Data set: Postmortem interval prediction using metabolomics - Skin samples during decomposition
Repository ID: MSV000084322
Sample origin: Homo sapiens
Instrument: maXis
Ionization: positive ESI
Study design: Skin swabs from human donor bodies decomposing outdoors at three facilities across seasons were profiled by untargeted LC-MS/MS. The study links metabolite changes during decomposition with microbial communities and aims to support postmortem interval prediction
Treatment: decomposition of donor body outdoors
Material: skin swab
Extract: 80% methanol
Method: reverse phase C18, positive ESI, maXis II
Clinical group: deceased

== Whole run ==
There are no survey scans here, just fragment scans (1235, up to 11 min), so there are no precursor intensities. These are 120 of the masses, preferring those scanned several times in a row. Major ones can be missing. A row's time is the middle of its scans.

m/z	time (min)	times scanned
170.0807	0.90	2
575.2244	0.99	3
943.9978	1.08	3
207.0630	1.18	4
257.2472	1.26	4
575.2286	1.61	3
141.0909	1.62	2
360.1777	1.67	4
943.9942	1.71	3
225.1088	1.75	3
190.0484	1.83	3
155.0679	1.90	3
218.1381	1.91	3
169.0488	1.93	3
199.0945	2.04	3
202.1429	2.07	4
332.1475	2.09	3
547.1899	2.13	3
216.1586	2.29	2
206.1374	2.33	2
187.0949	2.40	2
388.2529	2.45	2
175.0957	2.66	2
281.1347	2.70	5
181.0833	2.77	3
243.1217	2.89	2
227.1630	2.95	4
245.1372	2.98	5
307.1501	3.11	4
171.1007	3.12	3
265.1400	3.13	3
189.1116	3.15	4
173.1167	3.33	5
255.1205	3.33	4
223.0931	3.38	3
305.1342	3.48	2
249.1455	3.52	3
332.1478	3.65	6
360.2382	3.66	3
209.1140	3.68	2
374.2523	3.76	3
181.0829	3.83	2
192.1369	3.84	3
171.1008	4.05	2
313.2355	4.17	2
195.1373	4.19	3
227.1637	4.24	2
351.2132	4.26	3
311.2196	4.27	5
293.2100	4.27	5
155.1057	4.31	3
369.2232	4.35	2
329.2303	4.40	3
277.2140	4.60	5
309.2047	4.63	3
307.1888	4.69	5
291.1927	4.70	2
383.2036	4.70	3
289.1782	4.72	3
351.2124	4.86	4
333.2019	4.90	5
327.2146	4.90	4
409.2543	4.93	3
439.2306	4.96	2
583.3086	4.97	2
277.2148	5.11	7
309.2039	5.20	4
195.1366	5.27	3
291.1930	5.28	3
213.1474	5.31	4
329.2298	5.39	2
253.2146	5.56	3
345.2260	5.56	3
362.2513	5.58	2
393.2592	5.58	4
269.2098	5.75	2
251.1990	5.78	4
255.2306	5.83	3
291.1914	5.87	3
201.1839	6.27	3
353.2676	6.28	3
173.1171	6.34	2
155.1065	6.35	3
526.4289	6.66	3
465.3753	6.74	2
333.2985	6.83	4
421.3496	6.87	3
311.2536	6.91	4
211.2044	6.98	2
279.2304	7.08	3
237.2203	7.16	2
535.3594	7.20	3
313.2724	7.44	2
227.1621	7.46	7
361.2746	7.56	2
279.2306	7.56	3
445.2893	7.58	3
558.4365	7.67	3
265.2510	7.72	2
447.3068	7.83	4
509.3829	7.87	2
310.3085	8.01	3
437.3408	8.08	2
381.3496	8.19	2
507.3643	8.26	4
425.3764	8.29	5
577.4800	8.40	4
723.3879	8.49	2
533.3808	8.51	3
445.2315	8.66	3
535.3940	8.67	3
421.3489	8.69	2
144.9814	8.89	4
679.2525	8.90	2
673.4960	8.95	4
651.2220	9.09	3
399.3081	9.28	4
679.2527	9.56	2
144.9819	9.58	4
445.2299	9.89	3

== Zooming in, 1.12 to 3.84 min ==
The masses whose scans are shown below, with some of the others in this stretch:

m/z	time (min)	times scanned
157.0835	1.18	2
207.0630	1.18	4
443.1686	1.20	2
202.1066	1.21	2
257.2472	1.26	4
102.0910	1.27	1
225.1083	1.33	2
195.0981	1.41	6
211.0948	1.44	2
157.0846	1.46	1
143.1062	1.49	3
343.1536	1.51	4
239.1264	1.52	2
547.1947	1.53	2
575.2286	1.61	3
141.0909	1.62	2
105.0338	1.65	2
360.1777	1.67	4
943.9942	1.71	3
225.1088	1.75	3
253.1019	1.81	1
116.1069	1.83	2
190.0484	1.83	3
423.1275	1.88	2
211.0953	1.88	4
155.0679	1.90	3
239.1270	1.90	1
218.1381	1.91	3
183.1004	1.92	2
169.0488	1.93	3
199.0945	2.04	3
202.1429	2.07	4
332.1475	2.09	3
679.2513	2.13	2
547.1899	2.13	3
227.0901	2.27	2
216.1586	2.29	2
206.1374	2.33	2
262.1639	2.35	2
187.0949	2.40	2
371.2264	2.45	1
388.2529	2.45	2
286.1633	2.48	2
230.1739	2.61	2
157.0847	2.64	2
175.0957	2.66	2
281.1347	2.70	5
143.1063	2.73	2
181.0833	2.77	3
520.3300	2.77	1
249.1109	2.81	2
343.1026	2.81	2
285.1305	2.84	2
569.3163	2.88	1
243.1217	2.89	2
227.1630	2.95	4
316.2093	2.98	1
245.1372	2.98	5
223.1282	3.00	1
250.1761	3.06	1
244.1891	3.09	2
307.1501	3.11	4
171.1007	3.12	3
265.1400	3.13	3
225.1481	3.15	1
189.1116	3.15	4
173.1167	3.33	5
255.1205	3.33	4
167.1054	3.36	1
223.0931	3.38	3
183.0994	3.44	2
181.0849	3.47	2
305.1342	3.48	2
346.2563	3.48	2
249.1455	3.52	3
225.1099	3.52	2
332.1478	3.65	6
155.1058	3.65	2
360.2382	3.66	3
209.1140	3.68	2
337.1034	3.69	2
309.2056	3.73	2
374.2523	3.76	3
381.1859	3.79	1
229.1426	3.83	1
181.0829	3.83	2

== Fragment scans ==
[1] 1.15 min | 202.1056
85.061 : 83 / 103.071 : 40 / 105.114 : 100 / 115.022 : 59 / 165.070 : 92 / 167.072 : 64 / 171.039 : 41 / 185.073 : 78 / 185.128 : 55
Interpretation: Tentative composition C9H16NO4+. This ion alone may not settle the call.

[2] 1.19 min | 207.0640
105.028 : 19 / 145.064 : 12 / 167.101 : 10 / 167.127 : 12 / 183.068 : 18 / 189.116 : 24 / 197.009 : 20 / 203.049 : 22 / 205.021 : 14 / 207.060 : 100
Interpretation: Tentative composition C9H12NaO4+. This scan alone may not settle the call. Much of the strong signal is not assigned to this ion.

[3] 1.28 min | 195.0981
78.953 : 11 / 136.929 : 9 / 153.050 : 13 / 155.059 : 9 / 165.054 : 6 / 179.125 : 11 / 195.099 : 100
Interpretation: Tentative composition C9H16NaO3+. This scan alone may not settle the call.

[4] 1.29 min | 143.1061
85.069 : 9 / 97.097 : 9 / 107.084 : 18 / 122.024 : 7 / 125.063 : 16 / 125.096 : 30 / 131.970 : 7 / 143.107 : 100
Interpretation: Ion formula C8H15O2+; adduct and structure open. This scan alone may not settle the call.

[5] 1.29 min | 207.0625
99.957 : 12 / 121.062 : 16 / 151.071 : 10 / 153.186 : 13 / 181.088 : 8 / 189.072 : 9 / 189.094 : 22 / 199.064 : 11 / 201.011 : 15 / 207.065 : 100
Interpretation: Tentative composition C9H12NaO4+. This scan alone may not settle the call.

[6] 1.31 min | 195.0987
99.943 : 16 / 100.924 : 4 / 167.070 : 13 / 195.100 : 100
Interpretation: Tentative composition C9H16NaO3+. This scan alone may not settle the call.

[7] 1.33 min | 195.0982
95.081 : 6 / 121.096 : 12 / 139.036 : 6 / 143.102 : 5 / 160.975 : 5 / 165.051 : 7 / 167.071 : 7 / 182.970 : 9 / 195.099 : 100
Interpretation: Tentative composition C9H16NaO3+. This scan alone may not settle the call.

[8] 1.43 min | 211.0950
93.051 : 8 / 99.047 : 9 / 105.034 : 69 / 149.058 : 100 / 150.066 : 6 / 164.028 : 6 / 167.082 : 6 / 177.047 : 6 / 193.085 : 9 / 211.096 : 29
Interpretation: Fragment formulas: 193.085 C11H13O3+, 149.058 C9H9O2+, 105.034 C7H5O+. Likely 2-(2-Hydroxyethoxy)ethyl benzoate, O=C(OCCOCCO)c1ccccc1 (C11H14O4, [M+H]+). (p = 0.74). Class: Benzene and substituted derivatives.
Possible structures for C11H14O4 [M+H]+ (probability):
2-(2-Hydroxyethoxy)ethyl benzoate, O=C(OCCOCCO)c1ccccc1 74%
not listed 26%

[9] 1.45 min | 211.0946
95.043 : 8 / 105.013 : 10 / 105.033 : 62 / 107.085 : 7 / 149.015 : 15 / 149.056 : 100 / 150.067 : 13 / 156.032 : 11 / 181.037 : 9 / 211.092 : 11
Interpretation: Ion formula C11H15O4+; adduct and structure open. This scan alone may not settle the call. Much of the strong signal is not assigned to this ion.

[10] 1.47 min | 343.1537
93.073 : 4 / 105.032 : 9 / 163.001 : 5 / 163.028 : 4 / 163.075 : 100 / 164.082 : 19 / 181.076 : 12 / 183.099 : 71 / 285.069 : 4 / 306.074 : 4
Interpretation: Assigned product ions: 163.075 C10H11O2+, 105.032 C7H5O+. Likely Di(propylene glycol) dibenzoate, CC(COCC(C)OC(=O)c1ccccc1)OC(=O)c1ccccc1 (C20H22O5, [M+H]+). (p = 0.83).
Possible structures for C20H22O5 [M+H]+ (probability):
Di(propylene glycol) dibenzoate, CC(COCC(C)OC(=O)c1ccccc1)OC(=O)c1ccccc1 83%
2-(2-benzoyloxypropoxy)propyl benzoate, CC(COC(=O)c1ccccc1)OCC(C)OC(=O)c1ccccc1 4%
not listed 13%

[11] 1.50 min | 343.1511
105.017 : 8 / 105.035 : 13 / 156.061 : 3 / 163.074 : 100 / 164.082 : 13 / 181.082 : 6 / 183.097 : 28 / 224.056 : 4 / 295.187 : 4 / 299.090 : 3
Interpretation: Fragments: 163.074 C10H11O2+, 105.035 C7H5O+. Tentatively Di(propylene glycol) dibenzoate, CC(COCC(C)OC(=O)c1ccccc1)OC(=O)c1ccccc1 or a related isomer (C20H22O5, [M+H]+). (p = 0.59).
Possible structures for C20H22O5 [M+H]+ (probability):
Di(propylene glycol) dibenzoate, CC(COCC(C)OC(=O)c1ccccc1)OC(=O)c1ccccc1 30%
2-(2-benzoyloxypropoxy)propyl benzoate, CC(COC(=O)c1ccccc1)OCC(C)OC(=O)c1ccccc1 20%
3-(3-benzoyloxypropoxy)propyl benzoate, O=C(OCCCOCCCOC(=O)c1ccccc1)c1ccccc1 10%
3-(2-benzoyloxypropoxy)propyl benzoate, CC(COCCCOC(=O)c1ccccc1)OC(=O)c1ccccc1 4%
not listed 36%

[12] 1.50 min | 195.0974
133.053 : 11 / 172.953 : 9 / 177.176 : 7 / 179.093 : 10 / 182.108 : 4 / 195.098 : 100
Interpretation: Tentative composition C9H16NaO3+. This ion alone may not settle the call.

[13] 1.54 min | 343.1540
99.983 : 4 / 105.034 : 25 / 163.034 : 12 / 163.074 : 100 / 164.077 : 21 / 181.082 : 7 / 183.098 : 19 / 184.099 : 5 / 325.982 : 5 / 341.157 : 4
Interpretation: Likely Di(propylene glycol) dibenzoate, CC(COCC(C)OC(=O)c1ccccc1)OC(=O)c1ccccc1 (C20H22O5, [M+H]+). This scan alone may not settle the call. (p = 0.75).
Possible structures for C20H22O5 [M+H]+ (probability):
Di(propylene glycol) dibenzoate, CC(COCC(C)OC(=O)c1ccccc1)OC(=O)c1ccccc1 75%
not listed 25%

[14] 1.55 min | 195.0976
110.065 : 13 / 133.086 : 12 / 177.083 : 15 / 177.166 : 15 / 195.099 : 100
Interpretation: Tentative composition C9H16NaO3+. This ion alone may not settle the call.

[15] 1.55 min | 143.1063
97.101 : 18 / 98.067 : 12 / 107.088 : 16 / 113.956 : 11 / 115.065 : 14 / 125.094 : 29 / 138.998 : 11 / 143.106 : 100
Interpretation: C8H15O2+; most likely C8H14O2 as [M+H]+. No structure assigned.

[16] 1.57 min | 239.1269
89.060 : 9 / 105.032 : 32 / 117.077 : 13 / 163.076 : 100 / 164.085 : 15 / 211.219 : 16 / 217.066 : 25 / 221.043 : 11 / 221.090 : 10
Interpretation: C13H19O4+; most likely C13H18O4 as [M+H]+. No structure assigned. (p = 0.93). Class: Benzene and substituted derivatives. This scan alone may not settle the call.
Possible structures for C13H18O4 [M+H]+ (probability):
1-(2-hydroxypropoxy)propan-2-yl benzoate, CC(O)COCC(C)OC(=O)c1ccccc1 17%
1-(1-hydroxypropan-2-yloxy)propan-2-yl benzoate, CC(CO)OCC(C)OC(=O)c1ccccc1 8%
2-(2-hydroxypropoxy)propyl benzoate, CC(O)COC(C)COC(=O)c1ccccc1 8%
3-(3-hydroxypropoxy)propyl benzoate, O=C(OCCCOCCCO)c1ccccc1 5%
2-(1-hydroxypropan-2-yloxy)propyl benzoate, CC(CO)OC(C)COC(=O)c1ccccc1 4%
not listed 58%

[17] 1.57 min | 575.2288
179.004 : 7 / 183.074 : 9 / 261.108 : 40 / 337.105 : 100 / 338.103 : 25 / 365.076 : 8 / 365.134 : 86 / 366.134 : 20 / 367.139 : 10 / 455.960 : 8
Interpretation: Tentative composition C31H36NaO9+. This scan alone may not settle the call. (p = 0.72)

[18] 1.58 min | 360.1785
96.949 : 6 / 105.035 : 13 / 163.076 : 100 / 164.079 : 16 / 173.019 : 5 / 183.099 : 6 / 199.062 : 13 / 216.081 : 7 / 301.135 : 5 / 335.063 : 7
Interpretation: Likely Di(propylene glycol) dibenzoate, CC(COCC(C)OC(=O)c1ccccc1)OC(=O)c1ccccc1 or a close isomer (C20H22O5, [M+NH4]+). (p = 0.70). Class: Benzene and substituted derivatives.
Possible structures for C20H22O5 [M+NH4]+ (probability):
Di(propylene glycol) dibenzoate, CC(COCC(C)OC(=O)c1ccccc1)OC(=O)c1ccccc1 46%
2-(2-benzoyloxypropoxy)propyl benzoate, CC(COC(=O)c1ccccc1)OCC(C)OC(=O)c1ccccc1 19%
2-(1-benzoyloxypropan-2-yloxy)propyl benzoate, CC(COC(=O)c1ccccc1)OC(C)COC(=O)c1ccccc1 9%
3-(3-benzoyloxypropoxy)propyl benzoate, O=C(OCCCOCCCOC(=O)c1ccccc1)c1ccccc1 6%
not listed 20%

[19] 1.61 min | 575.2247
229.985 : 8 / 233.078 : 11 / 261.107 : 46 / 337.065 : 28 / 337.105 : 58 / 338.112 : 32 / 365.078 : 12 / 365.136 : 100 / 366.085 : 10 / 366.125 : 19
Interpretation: C31H36NaO9+; most likely C31H36O9 as [M+Na]+. No structure assigned. This scan alone may not settle the call. (p = 0.71)

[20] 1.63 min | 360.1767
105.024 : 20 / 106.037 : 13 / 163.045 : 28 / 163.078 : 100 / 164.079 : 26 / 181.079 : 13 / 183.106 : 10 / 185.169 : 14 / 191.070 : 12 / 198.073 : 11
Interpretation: Tentative composition C20H26NO5+. This scan alone may not settle the call. Much of the strong signal is not assigned to this ion.

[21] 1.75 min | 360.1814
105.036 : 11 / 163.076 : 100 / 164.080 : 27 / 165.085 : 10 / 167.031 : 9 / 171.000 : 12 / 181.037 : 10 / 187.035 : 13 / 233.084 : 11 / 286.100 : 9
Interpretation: Tentative composition C20H26NO5+. This scan alone may not settle the call. (p = 0.87)

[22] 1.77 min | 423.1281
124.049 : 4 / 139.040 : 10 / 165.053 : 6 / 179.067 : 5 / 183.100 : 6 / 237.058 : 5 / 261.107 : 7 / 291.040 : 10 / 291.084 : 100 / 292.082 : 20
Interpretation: Assigned product ions: 291.084 C15H15O6+, 165.053 C9H9O3+, 139.040 C7H7O3+. C20H23O10+; most likely C20H22O10 as [M+H]+. No structure assigned. (p = 0.79).
Possible structures for C20H22O10 [M+H]+ (probability):
OCC1OC(Oc2cc(O)c3c(c2)OC(c2ccc(O)c(O)c2)C(O)C3)C(O)C1O 4%
Oc1ccc(C2Oc3cc(OC4OCC(O)C(O)C4O)cc(O)c3CC2O)cc1O 4%
Oc1cc(OC2OCC(O)C(O)C2O)c2c(c1)OC(c1ccc(O)c(O)c1)C(O)C2 3%
not listed 89%

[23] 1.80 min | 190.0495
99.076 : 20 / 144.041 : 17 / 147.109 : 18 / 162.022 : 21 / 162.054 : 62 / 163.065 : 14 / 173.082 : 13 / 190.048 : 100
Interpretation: Tentative composition C10H8NO3+.

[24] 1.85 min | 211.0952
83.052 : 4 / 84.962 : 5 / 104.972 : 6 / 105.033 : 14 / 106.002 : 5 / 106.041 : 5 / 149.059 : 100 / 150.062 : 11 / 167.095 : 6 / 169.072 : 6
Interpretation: Likely 2-(2-Hydroxyethoxy)ethyl benzoate, O=C(OCCOCCO)c1ccccc1 (C11H14O4, [M+H]+). (p = 0.76). Class: Benzene and substituted derivatives. This scan alone may not settle the call.
Possible structures for C11H14O4 [M+H]+ (probability):
2-(2-Hydroxyethoxy)ethyl benzoate, O=C(OCCOCCO)c1ccccc1 76%
not listed 24%

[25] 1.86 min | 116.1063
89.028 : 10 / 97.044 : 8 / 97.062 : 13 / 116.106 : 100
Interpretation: Tentative composition C6H14NO+.

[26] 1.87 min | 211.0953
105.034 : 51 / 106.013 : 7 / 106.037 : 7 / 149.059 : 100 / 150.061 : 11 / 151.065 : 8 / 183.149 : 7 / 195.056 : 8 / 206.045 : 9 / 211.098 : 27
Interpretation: Likely 2-(2-Hydroxyethoxy)ethyl benzoate, O=C(OCCOCCO)c1ccccc1 (C11H14O4, [M+H]+). (p = 0.76). Class: Benzene and substituted derivatives. This scan alone may not settle the call.
Possible structures for C11H14O4 [M+H]+ (probability):
2-(2-Hydroxyethoxy)ethyl benzoate, O=C(OCCOCCO)c1ccccc1 76%
not listed 24%

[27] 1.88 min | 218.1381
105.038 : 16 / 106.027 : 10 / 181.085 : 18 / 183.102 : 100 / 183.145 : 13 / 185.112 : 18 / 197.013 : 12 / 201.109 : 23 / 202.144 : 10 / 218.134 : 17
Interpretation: Tentative composition C10H20NO4+.

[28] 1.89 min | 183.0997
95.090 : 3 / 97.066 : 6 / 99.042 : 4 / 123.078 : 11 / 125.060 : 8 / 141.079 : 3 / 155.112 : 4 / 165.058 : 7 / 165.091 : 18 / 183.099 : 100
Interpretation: Ion formula C10H15O3+; adduct and structure open. May be an in-source fragment.

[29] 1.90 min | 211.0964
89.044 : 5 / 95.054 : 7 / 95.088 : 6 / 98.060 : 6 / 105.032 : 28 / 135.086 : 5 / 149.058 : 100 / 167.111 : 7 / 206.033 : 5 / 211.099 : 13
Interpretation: Ion formula C11H15O4+; adduct and structure open. This scan alone may not settle the call. Much of the strong signal is not assigned to this ion.

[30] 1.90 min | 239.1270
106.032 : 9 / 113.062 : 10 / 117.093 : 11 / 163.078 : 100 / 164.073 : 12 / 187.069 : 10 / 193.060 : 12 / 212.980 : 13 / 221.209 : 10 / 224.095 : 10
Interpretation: Ion formula C13H19O4+; adduct and structure open. This scan alone may not settle the call. Much of the strong signal is not assigned to this ion.

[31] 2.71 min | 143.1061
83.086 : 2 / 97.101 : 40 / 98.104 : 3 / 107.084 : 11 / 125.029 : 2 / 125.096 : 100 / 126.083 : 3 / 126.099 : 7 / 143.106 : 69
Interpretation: Fragment formulas: 125.096 C8H13O+, 97.101 C7H13+. C8H15O2+; most likely C8H14O2 as [M+H]+. No structure assigned. (p = 0.98). Class: Lactones.
Possible structures for C8H14O2 [M+H]+ (probability):
CCCC1CCCC(=O)O1 29%
gamma-Octanolactone, CCCCC1CCC(=O)O1 12%
not listed 59%

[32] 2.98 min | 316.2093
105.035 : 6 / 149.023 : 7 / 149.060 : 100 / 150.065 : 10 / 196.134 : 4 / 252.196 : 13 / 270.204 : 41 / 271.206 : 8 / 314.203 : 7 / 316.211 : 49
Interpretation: Fragment formulas: 270.204 C15H28NO3+, 252.196 C15H26NO2+, 149.060 C9H9O2+. Tentative composition C16H30NO5+. (p = 0.71)

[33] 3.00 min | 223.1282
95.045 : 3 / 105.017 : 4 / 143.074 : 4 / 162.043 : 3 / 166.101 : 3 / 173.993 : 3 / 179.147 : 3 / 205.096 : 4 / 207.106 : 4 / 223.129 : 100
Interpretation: By mass alone: 105.017 C3H5O4+.

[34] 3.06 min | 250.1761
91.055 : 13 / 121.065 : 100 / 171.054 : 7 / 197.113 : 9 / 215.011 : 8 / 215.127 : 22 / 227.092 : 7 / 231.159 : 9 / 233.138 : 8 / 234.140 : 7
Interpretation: No annotation.

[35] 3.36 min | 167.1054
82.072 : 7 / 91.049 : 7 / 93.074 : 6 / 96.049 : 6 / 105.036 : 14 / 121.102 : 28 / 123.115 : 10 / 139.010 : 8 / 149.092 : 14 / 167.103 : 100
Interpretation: Neutral losses: CO2 to 123.115.

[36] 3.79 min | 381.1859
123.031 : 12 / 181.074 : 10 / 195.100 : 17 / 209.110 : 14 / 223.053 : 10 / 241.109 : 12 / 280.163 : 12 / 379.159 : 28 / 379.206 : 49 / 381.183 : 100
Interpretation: No confident match or formula.

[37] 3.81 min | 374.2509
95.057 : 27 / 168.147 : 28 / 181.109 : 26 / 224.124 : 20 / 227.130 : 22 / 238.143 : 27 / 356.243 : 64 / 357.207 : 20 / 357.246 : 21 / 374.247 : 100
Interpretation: Neutral losses: H2O to 356.243.

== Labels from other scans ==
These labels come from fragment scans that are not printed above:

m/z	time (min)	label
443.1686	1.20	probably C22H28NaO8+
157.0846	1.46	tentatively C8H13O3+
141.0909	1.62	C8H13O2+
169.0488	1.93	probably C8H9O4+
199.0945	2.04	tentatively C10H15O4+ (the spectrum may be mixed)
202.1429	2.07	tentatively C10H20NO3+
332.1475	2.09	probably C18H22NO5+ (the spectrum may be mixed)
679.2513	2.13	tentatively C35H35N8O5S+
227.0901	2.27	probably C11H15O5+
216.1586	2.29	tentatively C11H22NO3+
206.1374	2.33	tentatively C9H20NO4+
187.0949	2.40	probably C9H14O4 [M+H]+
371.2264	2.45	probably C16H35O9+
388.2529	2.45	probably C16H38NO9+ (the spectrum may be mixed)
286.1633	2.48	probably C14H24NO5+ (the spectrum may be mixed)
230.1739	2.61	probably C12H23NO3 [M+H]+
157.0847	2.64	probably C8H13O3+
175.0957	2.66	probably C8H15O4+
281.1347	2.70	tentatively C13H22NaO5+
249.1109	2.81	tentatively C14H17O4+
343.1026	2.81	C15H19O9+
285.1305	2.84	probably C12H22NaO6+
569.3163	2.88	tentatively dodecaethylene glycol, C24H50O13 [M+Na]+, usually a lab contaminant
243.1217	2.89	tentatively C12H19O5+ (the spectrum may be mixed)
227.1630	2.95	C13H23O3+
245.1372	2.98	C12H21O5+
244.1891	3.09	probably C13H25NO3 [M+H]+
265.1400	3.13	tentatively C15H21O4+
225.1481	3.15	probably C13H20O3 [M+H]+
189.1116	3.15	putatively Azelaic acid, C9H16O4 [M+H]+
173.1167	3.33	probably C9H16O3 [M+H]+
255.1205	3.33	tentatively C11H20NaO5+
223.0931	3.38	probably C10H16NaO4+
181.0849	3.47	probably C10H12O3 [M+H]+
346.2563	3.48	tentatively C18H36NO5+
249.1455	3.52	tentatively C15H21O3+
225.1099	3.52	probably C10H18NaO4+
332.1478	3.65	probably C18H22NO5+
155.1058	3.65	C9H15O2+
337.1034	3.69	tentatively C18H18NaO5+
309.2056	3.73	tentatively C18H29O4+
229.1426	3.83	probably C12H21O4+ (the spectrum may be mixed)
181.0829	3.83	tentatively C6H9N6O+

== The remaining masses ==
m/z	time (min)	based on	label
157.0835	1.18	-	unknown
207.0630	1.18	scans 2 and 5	tentatively C9H12NaO4+ (the spectrum may be mixed)
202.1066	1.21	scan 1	tentatively C9H16NO4+
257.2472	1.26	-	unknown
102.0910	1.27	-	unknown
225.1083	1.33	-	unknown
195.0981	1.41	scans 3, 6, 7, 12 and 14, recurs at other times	tentatively C9H16NaO3+ (perhaps background, or a peak's tail)
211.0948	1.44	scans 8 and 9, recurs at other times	likely 2-(2-Hydroxyethoxy)ethyl benzoate, C11H14O4 [M+H]+, usually a lab contaminant (perhaps background, or a peak's tail)
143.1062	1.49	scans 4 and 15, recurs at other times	probably C8H14O2 [M+H]+ (perhaps background, or a peak's tail)
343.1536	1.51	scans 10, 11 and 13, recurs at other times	likely Di(propylene glycol) dibenzoate, C20H22O5 [M+H]+, usually a lab contaminant (perhaps background, or a peak's tail)
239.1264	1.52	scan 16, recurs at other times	probably C13H18O4 [M+H]+ (perhaps background, or a peak's tail)
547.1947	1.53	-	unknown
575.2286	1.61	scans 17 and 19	probably C31H36O9 [M+Na]+
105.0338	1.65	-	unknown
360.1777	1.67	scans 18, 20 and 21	likely Di(propylene glycol) dibenzoate or an isomer, C20H22O5 [M+NH4]+, usually a lab contaminant
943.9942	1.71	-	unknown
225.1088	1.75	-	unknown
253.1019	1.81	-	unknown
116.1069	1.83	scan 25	tentatively C6H14NO+
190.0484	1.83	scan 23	tentatively C10H8NO3+
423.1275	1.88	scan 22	probably C20H22O10 [M+H]+
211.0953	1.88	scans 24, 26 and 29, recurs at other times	likely 2-(2-Hydroxyethoxy)ethyl benzoate, C11H14O4 [M+H]+, usually a lab contaminant (perhaps background, or a peak's tail)
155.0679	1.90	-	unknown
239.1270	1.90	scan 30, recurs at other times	probably C13H19O4+ (the spectrum may be mixed) (perhaps background, or a peak's tail)
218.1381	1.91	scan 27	tentatively C10H20NO4+
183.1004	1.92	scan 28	probably C10H15O3+
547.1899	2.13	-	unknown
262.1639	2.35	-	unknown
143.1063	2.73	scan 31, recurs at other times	probably C8H14O2 [M+H]+ (perhaps background, or a peak's tail)
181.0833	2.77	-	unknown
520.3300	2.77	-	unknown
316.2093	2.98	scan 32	tentatively C16H30NO5+
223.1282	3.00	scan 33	unknown
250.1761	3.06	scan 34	unknown
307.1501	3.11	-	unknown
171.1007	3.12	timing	probably [M+H-H2O]+ of the molecule that gives 189.1116 (putatively Azelaic acid)
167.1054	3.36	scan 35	unknown
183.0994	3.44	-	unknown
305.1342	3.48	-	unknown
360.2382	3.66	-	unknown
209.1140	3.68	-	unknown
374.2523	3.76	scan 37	unknown
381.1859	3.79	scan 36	unknown

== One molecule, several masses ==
- At 3.15 min, 2 masses probably come from one molecule, putatively Azelaic acid (C9H16O4): 189.1116 [M+H]+ and 171.1007 [M+H-H2O]+.